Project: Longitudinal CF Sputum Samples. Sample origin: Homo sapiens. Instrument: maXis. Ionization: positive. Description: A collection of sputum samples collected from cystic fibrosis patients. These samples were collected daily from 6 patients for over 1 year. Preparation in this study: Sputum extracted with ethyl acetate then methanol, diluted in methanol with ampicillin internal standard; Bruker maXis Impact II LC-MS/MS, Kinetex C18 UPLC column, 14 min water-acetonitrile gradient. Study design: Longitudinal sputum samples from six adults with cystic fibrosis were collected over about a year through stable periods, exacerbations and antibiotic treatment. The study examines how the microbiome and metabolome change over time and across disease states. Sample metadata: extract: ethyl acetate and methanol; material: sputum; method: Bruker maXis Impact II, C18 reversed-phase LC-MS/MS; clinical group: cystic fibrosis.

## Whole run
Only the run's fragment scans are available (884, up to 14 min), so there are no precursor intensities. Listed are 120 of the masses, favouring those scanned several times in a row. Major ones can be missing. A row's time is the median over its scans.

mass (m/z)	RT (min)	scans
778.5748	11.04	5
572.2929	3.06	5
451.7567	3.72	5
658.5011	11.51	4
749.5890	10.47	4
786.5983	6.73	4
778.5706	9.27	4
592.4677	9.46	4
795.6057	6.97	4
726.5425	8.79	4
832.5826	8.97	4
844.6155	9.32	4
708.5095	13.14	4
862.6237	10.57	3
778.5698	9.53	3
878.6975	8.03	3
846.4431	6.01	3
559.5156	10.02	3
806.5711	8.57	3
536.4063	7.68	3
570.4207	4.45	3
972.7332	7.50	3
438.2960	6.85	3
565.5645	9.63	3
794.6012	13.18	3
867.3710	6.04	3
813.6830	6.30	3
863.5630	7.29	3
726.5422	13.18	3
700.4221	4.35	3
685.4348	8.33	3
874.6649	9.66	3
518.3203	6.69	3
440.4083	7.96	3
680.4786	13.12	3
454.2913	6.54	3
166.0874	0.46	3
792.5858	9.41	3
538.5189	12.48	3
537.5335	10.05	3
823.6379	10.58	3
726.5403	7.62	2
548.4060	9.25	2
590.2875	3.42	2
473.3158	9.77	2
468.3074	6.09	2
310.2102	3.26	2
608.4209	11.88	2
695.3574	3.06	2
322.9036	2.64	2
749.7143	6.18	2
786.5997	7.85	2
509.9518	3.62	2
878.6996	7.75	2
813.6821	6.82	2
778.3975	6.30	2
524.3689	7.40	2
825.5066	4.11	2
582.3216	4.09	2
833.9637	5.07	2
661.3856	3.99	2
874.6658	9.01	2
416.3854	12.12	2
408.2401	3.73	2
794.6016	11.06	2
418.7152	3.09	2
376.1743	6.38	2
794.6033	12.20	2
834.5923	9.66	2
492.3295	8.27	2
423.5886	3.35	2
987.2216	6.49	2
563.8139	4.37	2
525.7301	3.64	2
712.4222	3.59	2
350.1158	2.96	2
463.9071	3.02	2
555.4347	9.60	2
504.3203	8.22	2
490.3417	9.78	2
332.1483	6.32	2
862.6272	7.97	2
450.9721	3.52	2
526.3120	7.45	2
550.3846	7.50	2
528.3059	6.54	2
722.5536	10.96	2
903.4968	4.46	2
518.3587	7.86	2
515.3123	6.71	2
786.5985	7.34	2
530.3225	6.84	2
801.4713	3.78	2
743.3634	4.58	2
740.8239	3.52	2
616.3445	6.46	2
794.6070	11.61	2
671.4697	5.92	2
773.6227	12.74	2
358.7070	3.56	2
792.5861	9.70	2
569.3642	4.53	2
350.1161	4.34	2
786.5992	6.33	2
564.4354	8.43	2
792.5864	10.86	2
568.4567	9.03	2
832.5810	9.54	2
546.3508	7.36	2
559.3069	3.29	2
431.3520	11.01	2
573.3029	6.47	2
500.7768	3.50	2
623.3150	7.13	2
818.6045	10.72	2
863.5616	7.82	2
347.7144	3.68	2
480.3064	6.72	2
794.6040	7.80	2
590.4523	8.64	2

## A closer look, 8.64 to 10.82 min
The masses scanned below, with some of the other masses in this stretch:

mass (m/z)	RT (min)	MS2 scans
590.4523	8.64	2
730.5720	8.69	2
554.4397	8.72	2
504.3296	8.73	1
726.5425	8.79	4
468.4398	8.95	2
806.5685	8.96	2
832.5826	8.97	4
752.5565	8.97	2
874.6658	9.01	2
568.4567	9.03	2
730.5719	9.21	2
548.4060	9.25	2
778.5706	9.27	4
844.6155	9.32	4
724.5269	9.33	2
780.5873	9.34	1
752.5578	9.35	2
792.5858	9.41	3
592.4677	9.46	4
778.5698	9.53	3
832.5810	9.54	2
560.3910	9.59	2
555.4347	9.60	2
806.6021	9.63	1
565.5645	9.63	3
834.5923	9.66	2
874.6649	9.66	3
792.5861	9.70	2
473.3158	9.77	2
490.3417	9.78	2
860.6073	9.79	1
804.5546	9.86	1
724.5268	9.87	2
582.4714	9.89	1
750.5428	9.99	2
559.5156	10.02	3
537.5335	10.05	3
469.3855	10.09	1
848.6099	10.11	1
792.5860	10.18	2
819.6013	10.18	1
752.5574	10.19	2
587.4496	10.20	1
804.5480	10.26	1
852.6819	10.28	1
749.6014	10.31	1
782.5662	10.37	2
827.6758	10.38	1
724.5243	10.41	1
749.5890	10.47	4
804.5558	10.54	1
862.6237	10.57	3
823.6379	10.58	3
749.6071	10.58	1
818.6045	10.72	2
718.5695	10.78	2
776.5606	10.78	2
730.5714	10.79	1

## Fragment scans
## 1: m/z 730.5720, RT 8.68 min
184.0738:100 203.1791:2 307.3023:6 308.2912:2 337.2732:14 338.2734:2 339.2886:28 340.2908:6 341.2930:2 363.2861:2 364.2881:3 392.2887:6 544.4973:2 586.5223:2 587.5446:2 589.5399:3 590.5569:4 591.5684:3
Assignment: Ion formula C41H81NO7P+; adduct and structure open. (p = 1.00). Likely class: Glycerophospholipids.
Annotated peaks:
  m/z 392.2887 C20H43NO4P+
  m/z 339.2886 C21H39O3+
  m/z 337.2732 C21H37O3+

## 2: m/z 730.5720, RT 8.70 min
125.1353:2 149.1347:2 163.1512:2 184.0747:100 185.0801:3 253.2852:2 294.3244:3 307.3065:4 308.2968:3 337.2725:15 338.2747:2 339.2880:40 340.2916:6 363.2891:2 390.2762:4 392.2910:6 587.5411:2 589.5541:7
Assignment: Ion formula C41H81NO7P+; adduct and structure open. (p = 1.00). Likely class: Glycerophospholipids.
Annotated peaks:
  m/z 589.5541 C39H73O3+
  m/z 339.2880 C21H39O3+
  m/z 337.2725 C21H37O3+
  m/z 184.0747 C12H10NO+

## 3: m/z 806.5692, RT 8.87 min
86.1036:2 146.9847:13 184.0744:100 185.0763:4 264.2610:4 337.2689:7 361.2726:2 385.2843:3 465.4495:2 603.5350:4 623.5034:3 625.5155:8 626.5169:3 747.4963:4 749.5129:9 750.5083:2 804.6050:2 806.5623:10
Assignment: Ion C46H81NO8P+, likely [M+H]+ of C46H80NO8P; structure open. (p = 0.91). Likely class: Glycerophospholipids.
Annotated peaks:
  m/z 806.5623 precursor
  m/z 749.5129 C43H74O8P+ (loss of C3H7N)
  m/z 603.5350 C39H71O4+
  m/z 146.9847 C4H4O4P+

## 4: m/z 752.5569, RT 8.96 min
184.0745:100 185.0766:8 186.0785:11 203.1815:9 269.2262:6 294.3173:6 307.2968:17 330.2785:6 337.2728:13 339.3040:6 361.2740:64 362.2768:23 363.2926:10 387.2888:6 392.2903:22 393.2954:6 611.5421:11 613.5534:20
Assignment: Ion formula C43H79NO7P+; adduct and structure open. (p = 0.99). Likely class: Glycerophospholipids.
Annotated peaks:
  m/z 613.5534 C41H73O3+
  m/z 611.5421 C41H71O3+
  m/z 392.2903 C20H43NO4P+
  m/z 387.2888 C25H39O3+
  m/z 363.2926 C26H37N+•
  m/z 361.2740 C23H37O3+
  m/z 339.3040 C25H39+
  m/z 337.2728 C21H37O3+
  m/z 330.2785 C22H36NO+
  m/z 307.2968 C21H39O+
  m/z 269.2262 C20H29+

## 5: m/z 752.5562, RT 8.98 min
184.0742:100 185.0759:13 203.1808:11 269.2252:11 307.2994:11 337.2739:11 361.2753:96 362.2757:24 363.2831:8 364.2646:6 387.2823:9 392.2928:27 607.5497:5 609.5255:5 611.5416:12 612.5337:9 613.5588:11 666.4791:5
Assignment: Ion formula C43H79NO7P+; adduct and structure open. (p = 0.99). Likely class: Glycerophospholipids.
Annotated peaks:
  m/z 666.4791 C38H69NO6P+ (loss of C5H10O)
  m/z 612.5337 C40H70NO3+
  m/z 611.5416 C41H71O3+
  m/z 609.5255 C41H69O3+
  m/z 364.2646 C25H34NO+
  m/z 337.2739 C21H37O3+
  m/z 307.2994 C21H39O+
  m/z 269.2252 C20H29+

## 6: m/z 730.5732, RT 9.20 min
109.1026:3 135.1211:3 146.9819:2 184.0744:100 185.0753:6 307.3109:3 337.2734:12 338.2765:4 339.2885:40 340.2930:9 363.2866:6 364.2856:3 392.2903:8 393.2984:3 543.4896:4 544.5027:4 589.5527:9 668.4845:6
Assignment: Ion formula C41H81NO7P+; adduct and structure open. (p = 1.00). Likely class: Glycerophospholipids.
Annotated peaks:
  m/z 589.5527 C39H73O3+
  m/z 543.4896 C33H68O3P+
  m/z 392.2903 C20H43NO4P+
  m/z 363.2866 C23H39O3+
  m/z 339.2885 C21H39O3+
  m/z 337.2734 C21H37O3+

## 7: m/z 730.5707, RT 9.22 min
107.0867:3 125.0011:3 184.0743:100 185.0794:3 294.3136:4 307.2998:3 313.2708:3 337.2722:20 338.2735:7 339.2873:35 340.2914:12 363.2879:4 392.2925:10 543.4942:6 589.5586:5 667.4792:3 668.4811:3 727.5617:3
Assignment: Ion formula C41H81NO7P+; adduct and structure open. (p = 1.00). Likely class: Glycerophospholipids.
Annotated peaks:
  m/z 363.2879 C23H39O3+
  m/z 339.2873 C21H39O3+
  m/z 337.2722 C21H37O3+
  m/z 294.3136 C20H40N+

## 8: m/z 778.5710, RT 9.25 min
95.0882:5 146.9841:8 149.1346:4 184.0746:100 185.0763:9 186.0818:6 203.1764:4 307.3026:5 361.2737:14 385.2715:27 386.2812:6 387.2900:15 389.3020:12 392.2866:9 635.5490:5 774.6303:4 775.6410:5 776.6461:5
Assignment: Ion C45H81NO7P+, likely [M+H]+ of C45H80NO7P; structure open. (p = 0.91). Likely class: Glycerophospholipids.
Annotated peaks:
  m/z 635.5490 C40H76O3P+
  m/z 389.3020 C25H41O3+
  m/z 387.2900 C25H39O3+
  m/z 361.2737 C23H37O3+
  m/z 184.0746 C12H10NO+
  m/z 146.9841 C4H4O4P+

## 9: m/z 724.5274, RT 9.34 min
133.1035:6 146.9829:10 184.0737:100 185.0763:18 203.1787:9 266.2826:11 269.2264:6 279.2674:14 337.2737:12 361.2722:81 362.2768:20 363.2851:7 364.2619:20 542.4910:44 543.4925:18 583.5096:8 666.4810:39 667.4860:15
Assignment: Ion formula C41H75NO7P+; adduct and structure open. (p = 0.99). Likely class: Glycerophospholipids.
Annotated peaks:
  m/z 666.4810 C38H69NO6P+ (loss of C3H6O)
  m/z 583.5096 C39H67O3+
  m/z 542.4910 C36H64NO2+
  m/z 361.2722 C23H37O3+
  m/z 337.2737 C21H37O3+
  m/z 279.2674 C19H35O+
  m/z 269.2264 C20H29+
  m/z 266.2826 C18H36N+
  m/z 203.1787 C15H23+
  m/z 184.0737 C5H15NO4P+
  m/z 146.9829 C4H4O4P+

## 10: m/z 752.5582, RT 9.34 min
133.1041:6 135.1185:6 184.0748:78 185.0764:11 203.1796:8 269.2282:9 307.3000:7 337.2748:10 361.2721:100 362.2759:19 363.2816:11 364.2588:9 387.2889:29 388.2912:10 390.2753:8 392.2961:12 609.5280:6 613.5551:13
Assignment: Ion formula C43H79NO7P+; adduct and structure open. (p = 0.99). Likely class: Glycerophospholipids.
Annotated peaks:
  m/z 613.5551 C41H73O3+
  m/z 392.2961 C27H38NO+
  m/z 387.2889 C25H39O3+
  m/z 364.2588 C18H39NO4P+
  m/z 361.2721 C23H37O3+
  m/z 307.3000 C21H39O+
  m/z 203.1796 C15H23+
  m/z 184.0748 C12H10NO+

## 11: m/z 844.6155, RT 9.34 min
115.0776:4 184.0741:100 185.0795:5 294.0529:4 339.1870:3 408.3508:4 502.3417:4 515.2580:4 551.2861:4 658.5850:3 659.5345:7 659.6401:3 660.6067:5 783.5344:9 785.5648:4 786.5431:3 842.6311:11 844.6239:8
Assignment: ether phosphatidylcholine; PC O-42:8; C50H86NO7P; [M+H]+.

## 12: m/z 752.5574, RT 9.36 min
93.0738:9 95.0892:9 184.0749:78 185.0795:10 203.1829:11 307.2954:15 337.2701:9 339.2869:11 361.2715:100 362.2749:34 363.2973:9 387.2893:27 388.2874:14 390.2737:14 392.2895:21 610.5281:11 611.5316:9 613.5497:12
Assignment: Ion formula C43H79NO7P+; adduct and structure open. (p = 0.93). Likely class: Glycerophospholipids.
Annotated peaks:
  m/z 610.5281 C37H73NO3P+
  m/z 392.2895 C20H43NO4P+
  m/z 390.2737 C20H41NO4P+
  m/z 387.2893 C25H39O3+
  m/z 361.2715 C23H37O3+
  m/z 339.2869 C21H39O3+
  m/z 337.2701 C21H37O3+
  m/z 184.0749 C12H10NO+

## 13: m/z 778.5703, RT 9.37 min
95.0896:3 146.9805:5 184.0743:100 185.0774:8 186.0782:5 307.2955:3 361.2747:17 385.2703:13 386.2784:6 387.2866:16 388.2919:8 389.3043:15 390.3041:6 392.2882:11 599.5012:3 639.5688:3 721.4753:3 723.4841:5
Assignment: Ion C45H81NO7P+, likely [M+H]+ of C45H80NO7P; structure open. (p = 0.92). Likely class: Glycerophospholipids.
Annotated peaks:
  m/z 392.2882 C24H40O4+•
  m/z 389.3043 C25H41O3+
  m/z 387.2866 C25H39O3+
  m/z 386.2784 C21H41NO3P+
  m/z 361.2747 C23H37O3+

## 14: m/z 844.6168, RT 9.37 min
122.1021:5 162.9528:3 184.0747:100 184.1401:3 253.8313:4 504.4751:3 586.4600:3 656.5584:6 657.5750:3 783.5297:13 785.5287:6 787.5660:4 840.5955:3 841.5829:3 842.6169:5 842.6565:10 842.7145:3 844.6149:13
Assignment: Lipid: PC O-42:8 (C50H86NO7P, [M+H]+).
Annotated peaks:
  m/z 844.6149 precursor
  m/z 787.5660 C47H80O7P+ (loss of C3H7N)
  m/z 656.5584 C42H74NO4+
  m/z 184.0747 C12H10NO+

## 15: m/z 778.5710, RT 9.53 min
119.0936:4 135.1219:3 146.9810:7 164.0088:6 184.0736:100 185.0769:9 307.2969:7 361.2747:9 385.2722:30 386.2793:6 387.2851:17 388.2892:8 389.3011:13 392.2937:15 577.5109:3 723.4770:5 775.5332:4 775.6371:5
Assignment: Ion formula C45H81NO7P+; adduct and structure open. (p = 0.97). Likely class: Glycerophospholipids.
Annotated peaks:
  m/z 389.3011 C25H41O3+
  m/z 386.2793 C21H41NO3P+
  m/z 361.2747 C23H37O3+
  m/z 307.2969 C21H39O+
  m/z 184.0736 C5H15NO4P+

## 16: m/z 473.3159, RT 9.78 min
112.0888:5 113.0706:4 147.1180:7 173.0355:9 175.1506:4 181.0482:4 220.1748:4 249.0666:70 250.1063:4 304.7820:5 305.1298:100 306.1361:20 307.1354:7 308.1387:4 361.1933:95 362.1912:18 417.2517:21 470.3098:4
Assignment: Ion C29H46O3P+, likely [M+H]+ of C29H45O3P; structure open. (p = 0.92). Likely class: Benzene and substituted derivatives.
Annotated peaks:
  m/z 417.2517 C25H38O3P+ (loss of C4H8)
  m/z 361.1933 C21H30O3P+
  m/z 305.1298 C17H22O3P+
  m/z 249.0666 C13H14O3P+
  m/z 173.0355 C7H10O3P+
Chance of each structure for C29H45O3P [M+H]+:
  CC(C)(C)c1ccc(OP(C)(=O)Oc2ccc(C(C)(C)C)cc2C(C)(C)C)c(C(C)(C)C)c1 0.25
  bis(2,4-ditert-butylphenyl) methyl phosphite, COP(Oc1ccc(C(C)(C)C)cc1C(C)(C)C)Oc1ccc(C(C)(C)C)cc1C(C)(C)C 0.14
  Cc1cc(C(C)(C)C)c(OP(O)Oc2ccc(C(C)(C)C)cc2C(C)(C)C)c(C(C)(C)C)c1 0.11
  none of these 0.50

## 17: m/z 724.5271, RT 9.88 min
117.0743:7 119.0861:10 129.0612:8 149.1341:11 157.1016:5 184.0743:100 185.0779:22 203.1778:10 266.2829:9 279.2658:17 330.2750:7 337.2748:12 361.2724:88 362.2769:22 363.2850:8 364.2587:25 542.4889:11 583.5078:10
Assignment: Ion formula C41H75NO7P+; adduct and structure open. (p = 0.99). Likely class: Glycerophospholipids.
Annotated peaks:
  m/z 583.5078 C39H67O3+
  m/z 364.2587 C18H39NO4P+
  m/z 361.2724 C23H37O3+
  m/z 337.2748 C21H37O3+
  m/z 279.2658 C19H35O+
  m/z 266.2829 C18H36N+
  m/z 203.1778 C15H23+
  m/z 157.1016 C12H13+
  m/z 119.0861 C9H11+

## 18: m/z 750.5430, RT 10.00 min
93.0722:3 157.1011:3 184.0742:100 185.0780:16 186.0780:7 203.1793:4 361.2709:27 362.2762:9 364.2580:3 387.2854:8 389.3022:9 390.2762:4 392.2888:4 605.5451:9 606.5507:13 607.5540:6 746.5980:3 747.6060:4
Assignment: Ion formula C43H77NO7P+; adduct and structure open. (p = 0.96). Likely class: Glycerophospholipids.
Annotated peaks:
  m/z 392.2888 C20H43NO4P+
  m/z 389.3022 C25H41O3+
  m/z 387.2854 C25H39O3+
  m/z 361.2709 C23H37O3+
  m/z 203.1793 C15H23+

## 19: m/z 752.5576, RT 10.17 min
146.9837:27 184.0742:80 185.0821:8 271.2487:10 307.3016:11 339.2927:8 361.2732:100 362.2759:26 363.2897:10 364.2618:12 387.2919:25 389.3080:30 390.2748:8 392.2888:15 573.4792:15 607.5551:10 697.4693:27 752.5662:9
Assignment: Ion formula C43H79NO7P+; adduct and structure open. (p = 0.93). Likely class: Glycerophospholipids.
Annotated peaks:
  m/z 392.2888 C20H43NO4P+
  m/z 390.2748 C20H41NO4P+
  m/z 389.3080 C28H39N+•
  m/z 387.2919 C28H37N+•
  m/z 363.2897 C23H39O3+
  m/z 361.2732 C23H37O3+
  m/z 146.9837 C4H4O4P+

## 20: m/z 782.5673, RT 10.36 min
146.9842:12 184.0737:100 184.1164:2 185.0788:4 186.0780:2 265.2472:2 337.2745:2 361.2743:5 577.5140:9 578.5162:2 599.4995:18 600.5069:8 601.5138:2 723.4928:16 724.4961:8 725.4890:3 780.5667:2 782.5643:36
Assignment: Ion formula C42H82NNaO8P+; adduct and structure open. (p = 0.97). Likely class: Glycerophospholipids.
Annotated peaks:
  m/z 782.5643 precursor
  m/z 723.4928 C39H73NaO8P+ (loss of C3H9N)
  m/z 361.2743 C23H37O3+
  m/z 146.9842 C4H4O4P+

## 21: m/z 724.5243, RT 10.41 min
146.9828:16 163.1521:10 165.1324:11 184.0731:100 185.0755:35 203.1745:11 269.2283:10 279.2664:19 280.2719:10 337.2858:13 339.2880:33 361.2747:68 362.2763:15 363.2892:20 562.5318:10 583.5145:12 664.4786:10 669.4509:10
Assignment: Ion formula C41H75NO7P+; adduct and structure open. (p = 0.98). Likely class: Glycerophospholipids.
Annotated peaks:
  m/z 363.2892 C23H39O3+
  m/z 361.2747 C23H37O3+
  m/z 339.2880 C21H39O3+
  m/z 279.2664 C19H35O+
  m/z 184.0731 C5H15NO4P+
  m/z 146.9828 C4H4O4P+

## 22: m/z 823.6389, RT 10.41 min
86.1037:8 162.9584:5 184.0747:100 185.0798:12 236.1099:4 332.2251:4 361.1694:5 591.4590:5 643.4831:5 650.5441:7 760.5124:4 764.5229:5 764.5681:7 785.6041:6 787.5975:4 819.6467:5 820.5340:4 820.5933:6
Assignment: A weak lead: PC O-40:5, C48H88NO7P, [M+H]+. The selected precursor is its M+1 isotope peak. (p = 0.58)

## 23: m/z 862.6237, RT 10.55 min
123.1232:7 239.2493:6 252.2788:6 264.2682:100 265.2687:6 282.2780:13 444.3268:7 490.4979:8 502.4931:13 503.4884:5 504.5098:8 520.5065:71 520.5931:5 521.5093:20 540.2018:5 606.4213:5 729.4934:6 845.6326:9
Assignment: C46H87NO13, [M+H]+: Hex2Cer 18:1;O2/16:0 or an isomer (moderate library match). Class: dihexosylceramide.
Annotated peaks:
  m/z 520.5065 C34H66NO2+
  m/z 490.4979 C33H64NO+
  m/z 282.2780 C18H36NO+
  m/z 264.2682 C18H34N+

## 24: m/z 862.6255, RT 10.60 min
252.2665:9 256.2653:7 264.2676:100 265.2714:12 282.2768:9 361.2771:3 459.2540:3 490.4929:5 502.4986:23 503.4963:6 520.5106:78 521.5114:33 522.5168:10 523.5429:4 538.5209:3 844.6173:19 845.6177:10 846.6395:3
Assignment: [M+H]+ of Hex2Cer 18:1;O2/16:0, C46H87NO13; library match, given at the level the spectrum supports. Compound class: dihexosylceramide.
Annotated peaks:
  m/z 845.6177 C46H87NO12+•
  m/z 844.6173 C46H86NO12+ (loss of H2O)
  m/z 538.5209 C34H68NO3+
  m/z 520.5106 C34H66NO2+
  m/z 502.4986 C34H64NO+
  m/z 282.2768 C18H36NO+
  m/z 264.2676 C18H34N+
  m/z 252.2665 C17H34N+

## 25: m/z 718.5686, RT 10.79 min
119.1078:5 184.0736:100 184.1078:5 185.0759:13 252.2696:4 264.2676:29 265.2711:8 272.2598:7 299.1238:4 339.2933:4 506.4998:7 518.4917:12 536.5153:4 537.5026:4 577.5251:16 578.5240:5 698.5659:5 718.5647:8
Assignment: [M+H]+ of PC O-32:1, C40H80NO7P (rule-based lipid annotation).
Annotated peaks:
  m/z 718.5647 precursor
  m/z 578.5240 C33H73NO4P+
  m/z 537.5026 C38H65O+
  m/z 536.5153 C38H66N+
  m/z 518.4917 C34H64NO2+
  m/z 299.1238 C11H24O7P+
  m/z 272.2598 C16H34NO2+
  m/z 264.2676 C18H34N+
  m/z 252.2696 C17H34N+
  m/z 184.1078 C6H19NO3P+
  m/z 184.0736 C5H15NO4P+

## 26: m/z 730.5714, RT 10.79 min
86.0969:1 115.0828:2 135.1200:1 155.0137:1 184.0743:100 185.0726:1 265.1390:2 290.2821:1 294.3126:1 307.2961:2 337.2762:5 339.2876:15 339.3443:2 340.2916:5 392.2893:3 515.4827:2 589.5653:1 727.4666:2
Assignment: Ion formula C41H81NO7P+; adduct and structure open. (p = 0.91). Likely class: Glycerophospholipids.
Annotated peaks:
  m/z 339.2876 C21H39O3+

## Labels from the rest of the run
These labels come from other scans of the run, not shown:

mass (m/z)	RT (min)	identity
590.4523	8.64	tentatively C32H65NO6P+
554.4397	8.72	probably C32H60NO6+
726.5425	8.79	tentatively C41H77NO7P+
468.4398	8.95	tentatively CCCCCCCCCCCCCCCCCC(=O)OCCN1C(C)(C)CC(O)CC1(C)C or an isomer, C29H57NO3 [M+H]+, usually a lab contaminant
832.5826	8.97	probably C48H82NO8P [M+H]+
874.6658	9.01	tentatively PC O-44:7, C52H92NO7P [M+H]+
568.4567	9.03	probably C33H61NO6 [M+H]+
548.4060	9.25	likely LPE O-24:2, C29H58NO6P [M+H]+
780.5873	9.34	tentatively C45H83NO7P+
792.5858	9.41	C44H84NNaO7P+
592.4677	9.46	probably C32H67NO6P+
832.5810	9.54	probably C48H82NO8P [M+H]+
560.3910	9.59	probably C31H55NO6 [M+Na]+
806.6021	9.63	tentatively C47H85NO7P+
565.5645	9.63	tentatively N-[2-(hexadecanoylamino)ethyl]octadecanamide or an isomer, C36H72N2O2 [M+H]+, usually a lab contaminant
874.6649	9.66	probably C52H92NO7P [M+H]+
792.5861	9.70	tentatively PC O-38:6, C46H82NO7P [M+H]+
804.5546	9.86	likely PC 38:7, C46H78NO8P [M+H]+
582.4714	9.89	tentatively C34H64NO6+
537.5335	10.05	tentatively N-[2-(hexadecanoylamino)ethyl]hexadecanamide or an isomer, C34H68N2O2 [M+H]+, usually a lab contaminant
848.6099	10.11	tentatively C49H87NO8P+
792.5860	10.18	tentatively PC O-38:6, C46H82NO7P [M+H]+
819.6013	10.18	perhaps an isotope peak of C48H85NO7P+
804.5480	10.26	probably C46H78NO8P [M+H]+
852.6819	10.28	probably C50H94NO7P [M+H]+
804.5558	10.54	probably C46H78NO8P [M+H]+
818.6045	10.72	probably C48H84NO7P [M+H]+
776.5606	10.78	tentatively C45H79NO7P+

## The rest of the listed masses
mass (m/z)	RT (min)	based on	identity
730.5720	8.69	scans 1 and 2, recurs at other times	C41H81NO7P+ (perhaps background, or a peak's tail)
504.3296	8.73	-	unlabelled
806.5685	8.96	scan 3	probably C46H80NO8P [M+H]+
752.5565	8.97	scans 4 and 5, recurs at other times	C43H79NO7P+ (perhaps background, or a peak's tail)
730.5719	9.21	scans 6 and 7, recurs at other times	C41H81NO7P+ (perhaps background, or a peak's tail)
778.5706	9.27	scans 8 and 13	probably C45H80NO7P [M+H]+
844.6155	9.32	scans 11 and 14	PC O-42:8, C50H86NO7P [M+H]+
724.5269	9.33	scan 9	C41H75NO7P+
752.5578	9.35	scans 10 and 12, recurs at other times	C43H79NO7P+ (perhaps background, or a peak's tail)
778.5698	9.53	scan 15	C45H81NO7P+
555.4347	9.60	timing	probably [M+NH4]+ of the molecule that gives 560.3910 (C31H55NO6)
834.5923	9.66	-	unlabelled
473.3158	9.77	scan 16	probably C29H45O3P [M+H]+
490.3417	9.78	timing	probably [M+NH4]+ of the molecule that gives 473.3158 (C29H45O3P)
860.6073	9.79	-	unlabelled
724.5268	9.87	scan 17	C41H75NO7P+
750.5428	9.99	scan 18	C43H77NO7P+
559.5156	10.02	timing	probably [M+Na]+ of the molecule that gives 537.5335 (tentatively N-[2-(hexadecanoylamino)ethyl]hexadecanamide or an isomer), usually a lab contaminant
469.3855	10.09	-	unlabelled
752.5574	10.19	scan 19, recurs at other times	C43H79NO7P+ (perhaps background, or a peak's tail)
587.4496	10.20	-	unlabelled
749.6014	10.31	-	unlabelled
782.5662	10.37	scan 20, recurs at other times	C42H82NNaO8P+ (perhaps background, or a peak's tail)
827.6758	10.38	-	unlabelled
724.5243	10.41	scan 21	C41H75NO7P+
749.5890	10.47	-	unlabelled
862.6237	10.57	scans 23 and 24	putatively Hex2Cer 18:1;O2/16:0, C46H87NO13 [M+H]+
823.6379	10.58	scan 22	perhaps an isotope peak of C48H89NO7P+
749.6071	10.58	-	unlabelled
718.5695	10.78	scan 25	PC O-32:1, C40H80NO7P [M+H]+
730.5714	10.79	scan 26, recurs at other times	C41H81NO7P+ (perhaps background, or a peak's tail)

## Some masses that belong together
- At 9.59 min, 2 masses probably come from one molecule, C31H55NO6: 560.3910 [M+Na]+ and 555.4347 [M+NH4]+.
- At 9.77 min, 2 masses probably come from one molecule, C29H45O3P: 473.3158 [M+H]+ and 490.3417 [M+NH4]+.
- At 10.05 min, 2 masses probably come from one molecule, tentatively N-[2-(hexadecanoylamino)ethyl]hexadecanamide or an isomer (C34H68N2O2), usually a lab contaminant: 537.5335 [M+H]+ and 559.5156 [M+Na]+.